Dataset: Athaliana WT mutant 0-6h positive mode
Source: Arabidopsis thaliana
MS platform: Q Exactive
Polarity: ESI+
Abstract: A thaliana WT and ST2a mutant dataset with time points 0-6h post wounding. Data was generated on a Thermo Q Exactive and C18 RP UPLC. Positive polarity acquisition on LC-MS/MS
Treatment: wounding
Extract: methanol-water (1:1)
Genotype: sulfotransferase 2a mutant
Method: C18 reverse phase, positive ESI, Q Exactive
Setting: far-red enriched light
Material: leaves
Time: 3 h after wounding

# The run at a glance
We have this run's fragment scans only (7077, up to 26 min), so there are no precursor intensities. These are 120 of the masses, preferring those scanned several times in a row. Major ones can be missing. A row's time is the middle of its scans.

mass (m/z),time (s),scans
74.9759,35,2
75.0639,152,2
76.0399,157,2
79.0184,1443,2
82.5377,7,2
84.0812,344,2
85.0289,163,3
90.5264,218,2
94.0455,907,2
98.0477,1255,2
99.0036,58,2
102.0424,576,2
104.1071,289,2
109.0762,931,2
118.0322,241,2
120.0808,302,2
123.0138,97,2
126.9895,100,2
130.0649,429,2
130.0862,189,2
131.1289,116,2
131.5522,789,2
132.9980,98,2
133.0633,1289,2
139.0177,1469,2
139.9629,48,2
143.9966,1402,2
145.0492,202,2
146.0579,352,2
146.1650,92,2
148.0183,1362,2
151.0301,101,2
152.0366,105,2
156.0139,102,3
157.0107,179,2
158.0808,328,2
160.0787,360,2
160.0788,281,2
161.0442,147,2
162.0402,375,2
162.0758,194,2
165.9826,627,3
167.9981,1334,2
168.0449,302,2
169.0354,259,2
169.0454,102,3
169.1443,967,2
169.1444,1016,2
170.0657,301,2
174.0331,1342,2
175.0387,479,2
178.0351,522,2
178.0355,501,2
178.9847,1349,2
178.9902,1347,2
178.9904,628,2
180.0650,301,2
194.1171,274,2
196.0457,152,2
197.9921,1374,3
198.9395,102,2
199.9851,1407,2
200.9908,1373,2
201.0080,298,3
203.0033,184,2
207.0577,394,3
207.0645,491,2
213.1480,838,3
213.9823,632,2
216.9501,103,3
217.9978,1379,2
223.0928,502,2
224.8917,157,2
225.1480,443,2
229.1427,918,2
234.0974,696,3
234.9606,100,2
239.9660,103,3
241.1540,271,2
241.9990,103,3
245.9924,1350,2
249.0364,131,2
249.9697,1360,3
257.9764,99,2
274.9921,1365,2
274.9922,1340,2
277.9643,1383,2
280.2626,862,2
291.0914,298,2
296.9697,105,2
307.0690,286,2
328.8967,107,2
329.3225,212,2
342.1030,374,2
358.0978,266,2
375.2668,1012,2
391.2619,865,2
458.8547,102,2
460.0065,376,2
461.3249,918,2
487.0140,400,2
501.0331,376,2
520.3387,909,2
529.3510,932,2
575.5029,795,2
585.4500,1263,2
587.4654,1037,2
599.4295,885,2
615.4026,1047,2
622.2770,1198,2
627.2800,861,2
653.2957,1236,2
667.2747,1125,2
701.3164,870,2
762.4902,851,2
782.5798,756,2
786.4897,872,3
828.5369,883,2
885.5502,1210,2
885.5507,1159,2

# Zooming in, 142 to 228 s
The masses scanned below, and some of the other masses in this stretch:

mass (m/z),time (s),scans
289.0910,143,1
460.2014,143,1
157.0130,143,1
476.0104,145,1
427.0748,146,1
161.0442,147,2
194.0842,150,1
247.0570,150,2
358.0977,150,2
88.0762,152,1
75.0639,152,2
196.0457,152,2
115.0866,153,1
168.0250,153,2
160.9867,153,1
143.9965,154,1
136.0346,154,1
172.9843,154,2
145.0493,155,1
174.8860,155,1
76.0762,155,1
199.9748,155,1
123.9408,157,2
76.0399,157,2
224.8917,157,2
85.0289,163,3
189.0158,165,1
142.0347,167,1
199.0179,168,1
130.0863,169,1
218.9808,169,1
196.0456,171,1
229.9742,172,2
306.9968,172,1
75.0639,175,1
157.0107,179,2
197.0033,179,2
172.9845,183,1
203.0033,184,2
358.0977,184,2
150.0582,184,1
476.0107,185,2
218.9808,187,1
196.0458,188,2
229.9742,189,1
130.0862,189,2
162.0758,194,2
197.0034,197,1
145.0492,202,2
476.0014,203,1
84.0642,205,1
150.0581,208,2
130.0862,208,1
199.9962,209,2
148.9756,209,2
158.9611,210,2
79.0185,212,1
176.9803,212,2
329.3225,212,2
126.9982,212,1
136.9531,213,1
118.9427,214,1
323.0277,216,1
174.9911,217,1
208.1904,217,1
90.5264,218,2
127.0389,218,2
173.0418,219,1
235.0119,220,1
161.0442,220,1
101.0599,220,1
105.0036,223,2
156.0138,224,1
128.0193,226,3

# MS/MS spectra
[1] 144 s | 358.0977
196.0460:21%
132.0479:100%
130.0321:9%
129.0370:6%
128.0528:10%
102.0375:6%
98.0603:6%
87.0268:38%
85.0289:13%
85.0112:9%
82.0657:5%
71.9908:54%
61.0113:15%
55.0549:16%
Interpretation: Mass differences fit C6H10O5 to 196.0460. Assigned product ions: 132.0479 C5H10NOS+, 87.0268 C4H7S+, 85.0289 C4H5O2+, 71.9908 C2H2NS+, 61.0113 C2H5S+, 55.0549 C4H7+. [M+H]+ of C12H23NO7S2; a weak lead is CS(=O)CCCCC(=NO)SC1OC(CO)C(O)C(O)C1O or something close to it. Confidence 0.55.
Structure candidates for C12H23NO7S2 [M+H]+, most likely first: CS(=O)CCCCC(=NO)SC1OC(CO)C(O)C(O)C1O 41%; none of these 59%

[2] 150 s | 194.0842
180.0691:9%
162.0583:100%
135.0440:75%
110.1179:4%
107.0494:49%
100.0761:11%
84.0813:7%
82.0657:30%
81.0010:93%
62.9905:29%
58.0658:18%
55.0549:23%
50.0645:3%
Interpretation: Mass differences fit CH4O to 162.0583. Assigned product ions: 162.0583 C6H12NO2S+, 81.0010 CH5O2S+. C7H16NO3S+; most likely C7H15NO3S as [M+H]+. No structure assigned. Confidence 0.84.

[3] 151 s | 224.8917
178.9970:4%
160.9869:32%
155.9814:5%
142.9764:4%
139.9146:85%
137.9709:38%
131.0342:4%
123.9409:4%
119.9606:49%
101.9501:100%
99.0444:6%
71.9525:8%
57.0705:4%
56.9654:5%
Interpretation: Reads as inorganic or metal-containing ion. Confidence 0.80.

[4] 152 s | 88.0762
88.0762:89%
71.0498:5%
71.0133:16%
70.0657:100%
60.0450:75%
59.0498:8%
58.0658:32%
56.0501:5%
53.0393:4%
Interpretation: Mass differences fit H2O to 70.0657, C2H4 to 60.0450, CH2O to 58.0658. Peaks explained: 70.0657 C4H8N+, 60.0450 C2H6NO+. C4H10NO+; most likely C4H9NO as [M+H]+. No structure assigned. Confidence 0.89.
Structure candidates for C4H9NO [M+H]+, most likely first: N-ethylacetamide, CCNC(C)=O 40%; 3-methylazetidin-2-ol, CC1CNC1O 6%; 1-methylazetidin-2-ol, CN1CCC1O 6%; 2-methylazetidin-2-ol, CC1(O)CCN1 4%; none of these 44%

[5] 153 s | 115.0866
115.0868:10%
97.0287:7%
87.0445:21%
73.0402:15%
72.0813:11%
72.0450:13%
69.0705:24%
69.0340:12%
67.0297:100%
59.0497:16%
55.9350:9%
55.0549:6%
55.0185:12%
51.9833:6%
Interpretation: Mass differences fit C3H6 to 73.0402, HNCO to 72.0813. Peaks explained: 73.0402 C2H5N2O+, 67.0297 C3H3N2+, 59.0497 C3H7O+. C5H11N2O+; most likely C5H10N2O as [M+H]+. No structure assigned. Confidence 0.88.
Structure candidates for C5H10N2O [M+H]+, most likely first: N-Nitrosopiperidine (NPIP), O=NN1CCCCC1 12%; none of these 88%

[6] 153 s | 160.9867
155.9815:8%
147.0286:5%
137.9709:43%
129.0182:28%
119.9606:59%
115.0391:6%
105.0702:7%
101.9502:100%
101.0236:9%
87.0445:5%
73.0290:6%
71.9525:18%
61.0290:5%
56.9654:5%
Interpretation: Reads as metal adduct ion. Confidence 0.66.

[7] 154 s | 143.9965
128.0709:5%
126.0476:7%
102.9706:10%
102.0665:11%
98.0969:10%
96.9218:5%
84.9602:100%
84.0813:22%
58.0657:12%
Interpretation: Reads as inorganic or metal-containing ion. This scan alone may not settle the call. Confidence 0.78.

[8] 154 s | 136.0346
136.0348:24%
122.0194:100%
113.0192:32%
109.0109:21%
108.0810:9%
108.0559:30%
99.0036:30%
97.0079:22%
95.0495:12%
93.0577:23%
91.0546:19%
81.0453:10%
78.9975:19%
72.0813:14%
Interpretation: Fragments with one fitting formula: 91.0546 C7H7+. Commonly read as 91.0546 (benzyl or tropylium), though other structures fit. Formula: undetermined. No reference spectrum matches.

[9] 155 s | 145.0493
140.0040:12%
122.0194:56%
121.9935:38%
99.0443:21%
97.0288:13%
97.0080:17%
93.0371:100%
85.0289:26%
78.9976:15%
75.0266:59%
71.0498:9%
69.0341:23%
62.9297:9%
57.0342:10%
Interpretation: Mass differences fit CH2O2 to 99.0443, C2H4O2 to 85.0289. Fragments: 99.0443 C5H7O2+, 97.0288 C5H5O2+, 85.0289 C4H5O2+, 71.0498 C4H7O+, 69.0341 C4H5O+, 57.0342 C3H5O+. Composition C6H9O4+; not identified further. Much of the strong signal is not assigned to this ion.

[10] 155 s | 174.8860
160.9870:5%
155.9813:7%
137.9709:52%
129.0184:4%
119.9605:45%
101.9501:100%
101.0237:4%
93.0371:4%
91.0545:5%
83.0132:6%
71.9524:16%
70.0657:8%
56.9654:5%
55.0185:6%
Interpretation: Formula: undetermined. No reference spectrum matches.

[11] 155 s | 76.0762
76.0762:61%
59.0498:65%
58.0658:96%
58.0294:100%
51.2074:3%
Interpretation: Mass differences fit NH3 to 59.0498, H2O to 58.0658. Assigned product ions: 59.0498 C3H7O+, 58.0658 C3H8N+. C3H10NO+; most likely C3H9NO as [M+H]+. No structure assigned. Confidence 0.86.
Structure candidates for C3H9NO [M+H]+, most likely first: 1-Amino-2-propanol, CC(O)CN 16%; Alaninol, CC(N)CO 10%; Trimethylamine N-oxide, C[N+](C)(C)[O-] 8%; 3-Amino-1-propanol, NCCCO 4%; none of these 62%

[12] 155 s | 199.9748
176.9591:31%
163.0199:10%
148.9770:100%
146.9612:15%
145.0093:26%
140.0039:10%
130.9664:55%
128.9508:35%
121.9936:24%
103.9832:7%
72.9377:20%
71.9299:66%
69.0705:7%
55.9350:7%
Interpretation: Reads as inorganic or metal-containing ion. Confidence 0.80.

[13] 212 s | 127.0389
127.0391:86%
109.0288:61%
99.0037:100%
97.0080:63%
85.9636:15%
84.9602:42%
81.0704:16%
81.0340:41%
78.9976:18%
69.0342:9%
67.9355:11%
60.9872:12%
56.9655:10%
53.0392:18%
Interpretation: Mass differences fit H2O to 109.0288, CH2O2 to 81.0340, C2H2O3 to 53.0392. Composition C6H7O3+; not identified further. Much of the strong signal is not assigned to this ion.

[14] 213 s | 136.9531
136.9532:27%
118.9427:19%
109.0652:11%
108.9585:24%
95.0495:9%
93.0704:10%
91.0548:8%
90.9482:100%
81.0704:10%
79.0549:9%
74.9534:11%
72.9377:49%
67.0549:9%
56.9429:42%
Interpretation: Probably not a sample metabolite as such: iron adduct ion, FeCH5O4+. Confidence 0.97.

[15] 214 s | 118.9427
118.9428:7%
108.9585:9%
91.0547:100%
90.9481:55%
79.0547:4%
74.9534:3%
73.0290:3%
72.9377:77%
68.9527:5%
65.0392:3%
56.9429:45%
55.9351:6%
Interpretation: Probably not a sample metabolite as such: iron adduct ion, FeCH3O3+. Confidence 0.97.

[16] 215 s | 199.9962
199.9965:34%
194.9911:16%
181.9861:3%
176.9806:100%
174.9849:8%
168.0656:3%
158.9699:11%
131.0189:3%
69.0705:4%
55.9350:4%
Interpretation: Reads as inorganic or metal-containing ion. Confidence 0.80.

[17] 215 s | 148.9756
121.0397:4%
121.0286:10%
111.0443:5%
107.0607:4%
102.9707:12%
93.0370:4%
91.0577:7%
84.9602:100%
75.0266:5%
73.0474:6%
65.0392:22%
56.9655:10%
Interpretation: Mass differences fit CH2O2 to 102.9707, CH2O2 + H2O to 84.9602. Formula: undetermined. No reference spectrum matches.

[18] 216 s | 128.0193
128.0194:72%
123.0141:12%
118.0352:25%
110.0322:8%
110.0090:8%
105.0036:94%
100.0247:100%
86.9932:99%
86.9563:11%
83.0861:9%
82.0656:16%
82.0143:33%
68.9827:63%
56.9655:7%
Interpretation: Probably not a sample metabolite as such: magnesium adduct ion, MgC3H6NO3+. Confidence 0.87.

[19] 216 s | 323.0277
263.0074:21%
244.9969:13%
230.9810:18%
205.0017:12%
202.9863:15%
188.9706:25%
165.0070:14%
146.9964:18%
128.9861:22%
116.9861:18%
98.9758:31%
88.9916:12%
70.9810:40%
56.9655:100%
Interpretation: Probably not a sample metabolite as such: calcium adduct ion, CaC9H15O10+. Confidence 0.89.

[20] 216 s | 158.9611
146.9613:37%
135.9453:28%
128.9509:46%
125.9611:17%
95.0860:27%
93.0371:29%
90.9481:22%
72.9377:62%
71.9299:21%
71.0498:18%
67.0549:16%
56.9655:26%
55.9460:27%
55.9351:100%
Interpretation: Reads as inorganic or metal-containing ion. Confidence 0.80.

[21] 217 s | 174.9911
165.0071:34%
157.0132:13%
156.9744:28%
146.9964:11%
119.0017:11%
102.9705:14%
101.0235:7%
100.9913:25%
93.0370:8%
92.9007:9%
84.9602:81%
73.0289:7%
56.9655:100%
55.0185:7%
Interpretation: Probably not a sample metabolite as such: calcium adduct ion, CaC4H7O5+. Confidence 0.93.

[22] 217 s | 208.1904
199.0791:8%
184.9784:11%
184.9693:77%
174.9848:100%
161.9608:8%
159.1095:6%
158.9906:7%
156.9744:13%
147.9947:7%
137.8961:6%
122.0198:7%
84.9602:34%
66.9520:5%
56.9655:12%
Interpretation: Reads as inorganic or metal-containing ion. This scan alone may not settle the call. Confidence 0.78.

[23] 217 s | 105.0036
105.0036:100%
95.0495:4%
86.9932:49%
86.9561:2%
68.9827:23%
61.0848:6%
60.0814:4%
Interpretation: Mass differences fit H2O to 86.9932, 2 H2O to 68.9827. Formula: undetermined. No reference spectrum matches.

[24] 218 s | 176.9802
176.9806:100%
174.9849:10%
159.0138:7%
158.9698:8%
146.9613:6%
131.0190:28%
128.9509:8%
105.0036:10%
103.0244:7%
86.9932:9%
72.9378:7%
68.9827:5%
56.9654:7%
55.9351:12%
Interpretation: Reads as inorganic or metal-containing ion. Confidence 0.80.

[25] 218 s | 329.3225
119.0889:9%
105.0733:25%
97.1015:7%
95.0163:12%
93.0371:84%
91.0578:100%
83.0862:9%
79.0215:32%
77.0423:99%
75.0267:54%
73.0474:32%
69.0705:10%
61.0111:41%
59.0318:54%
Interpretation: Fragments with one fitting formula: 97.1015 C7H13+, 83.0862 C6H11+, 69.0705 C5H9+. Formula: undetermined. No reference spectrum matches.

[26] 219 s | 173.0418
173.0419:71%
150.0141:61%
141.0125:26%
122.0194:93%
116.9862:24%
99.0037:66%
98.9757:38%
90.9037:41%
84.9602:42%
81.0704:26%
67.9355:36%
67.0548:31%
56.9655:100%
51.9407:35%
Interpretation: Formula: undetermined. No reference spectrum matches.

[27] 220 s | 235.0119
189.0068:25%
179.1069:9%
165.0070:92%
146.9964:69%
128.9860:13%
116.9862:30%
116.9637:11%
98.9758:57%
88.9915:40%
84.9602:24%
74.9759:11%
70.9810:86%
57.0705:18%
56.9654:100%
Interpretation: Probably not a sample metabolite as such: calcium adduct ion, CaC6H11O7+. Confidence 0.71.

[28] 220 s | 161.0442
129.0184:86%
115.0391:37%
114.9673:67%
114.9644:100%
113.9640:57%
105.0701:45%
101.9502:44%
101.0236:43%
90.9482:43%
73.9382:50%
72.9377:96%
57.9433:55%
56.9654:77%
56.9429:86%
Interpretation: Mass differences fit CH4O to 129.0184, CH2O2 to 115.0391, C2H4O2 to 101.0236. Peaks explained: 129.0184 C5H5O4+, 115.0391 C5H7O3+, 101.0236 C4H5O3+. C6H9O5+; most likely C6H8O5 as [M+H]+. No structure assigned. Much of the strong signal is not assigned to this ion.

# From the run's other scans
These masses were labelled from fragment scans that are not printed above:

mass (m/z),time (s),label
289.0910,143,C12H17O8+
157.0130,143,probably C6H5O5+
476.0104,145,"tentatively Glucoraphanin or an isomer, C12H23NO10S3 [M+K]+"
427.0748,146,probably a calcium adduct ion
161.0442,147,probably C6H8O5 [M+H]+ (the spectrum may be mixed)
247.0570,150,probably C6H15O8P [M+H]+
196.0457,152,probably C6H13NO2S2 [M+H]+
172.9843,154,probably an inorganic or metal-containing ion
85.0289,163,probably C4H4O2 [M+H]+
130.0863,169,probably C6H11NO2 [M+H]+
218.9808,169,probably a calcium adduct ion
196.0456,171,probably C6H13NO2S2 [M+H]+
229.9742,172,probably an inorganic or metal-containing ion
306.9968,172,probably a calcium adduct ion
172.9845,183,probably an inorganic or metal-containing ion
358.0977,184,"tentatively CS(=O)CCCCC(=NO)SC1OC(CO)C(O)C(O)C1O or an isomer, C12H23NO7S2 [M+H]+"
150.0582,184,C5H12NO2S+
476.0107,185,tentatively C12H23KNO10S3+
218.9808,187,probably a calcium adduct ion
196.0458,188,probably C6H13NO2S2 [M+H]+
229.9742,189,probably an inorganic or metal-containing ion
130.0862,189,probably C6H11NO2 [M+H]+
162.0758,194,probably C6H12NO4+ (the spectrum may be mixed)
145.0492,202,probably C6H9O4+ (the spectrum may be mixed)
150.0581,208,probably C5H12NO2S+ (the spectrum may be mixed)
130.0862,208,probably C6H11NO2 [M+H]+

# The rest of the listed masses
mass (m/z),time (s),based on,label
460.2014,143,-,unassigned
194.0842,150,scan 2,probably C7H15NO3S [M+H]+
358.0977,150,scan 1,"tentatively CS(=O)CCCCC(=NO)SC1OC(CO)C(O)C(O)C1O or an isomer, C12H23NO7S2 [M+H]+"
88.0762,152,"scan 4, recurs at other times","probably C4H9NO [M+H]+ (perhaps background, or a peak's tail)"
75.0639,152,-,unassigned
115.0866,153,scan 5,probably C5H10N2O [M+H]+
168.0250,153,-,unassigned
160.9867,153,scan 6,probably a metal adduct ion
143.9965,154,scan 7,probably an inorganic or metal-containing ion
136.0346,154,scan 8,unassigned
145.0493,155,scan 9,probably C6H9O4+ (the spectrum may be mixed)
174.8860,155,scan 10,unassigned
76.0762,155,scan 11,probably C3H9NO [M+H]+
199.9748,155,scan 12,probably an inorganic or metal-containing ion
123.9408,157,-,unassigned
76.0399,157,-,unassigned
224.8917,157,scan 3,probably an inorganic or metal-containing ion
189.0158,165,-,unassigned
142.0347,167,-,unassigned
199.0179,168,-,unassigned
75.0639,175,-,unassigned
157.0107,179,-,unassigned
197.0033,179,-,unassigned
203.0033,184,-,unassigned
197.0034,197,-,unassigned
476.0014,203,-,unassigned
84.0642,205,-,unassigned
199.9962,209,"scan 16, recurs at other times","probably an inorganic or metal-containing ion (perhaps background, or a peak's tail)"
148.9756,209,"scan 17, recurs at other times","unassigned (perhaps background, or a peak's tail)"
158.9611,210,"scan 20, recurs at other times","probably an inorganic or metal-containing ion (perhaps background, or a peak's tail)"
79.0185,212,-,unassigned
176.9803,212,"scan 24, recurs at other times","probably an inorganic or metal-containing ion (perhaps background, or a peak's tail)"
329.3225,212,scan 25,unassigned
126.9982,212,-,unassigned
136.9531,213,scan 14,probably an iron adduct ion
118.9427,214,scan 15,probably an iron adduct ion
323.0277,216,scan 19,probably a calcium adduct ion
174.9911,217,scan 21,probably a calcium adduct ion
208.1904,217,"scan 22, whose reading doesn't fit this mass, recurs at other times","unassigned (perhaps background, or a peak's tail)"
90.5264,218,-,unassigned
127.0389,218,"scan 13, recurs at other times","probably C6H7O3+ (the spectrum may be mixed) (perhaps background, or a peak's tail)"
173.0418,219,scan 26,unassigned
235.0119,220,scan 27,probably a calcium adduct ion
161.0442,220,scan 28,probably C6H8O5 [M+H]+ (the spectrum may be mixed)
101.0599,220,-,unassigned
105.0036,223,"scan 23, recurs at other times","unassigned (perhaps background, or a peak's tail)"
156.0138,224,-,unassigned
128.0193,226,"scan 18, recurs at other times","probably a magnesium adduct ion (perhaps background, or a peak's tail)"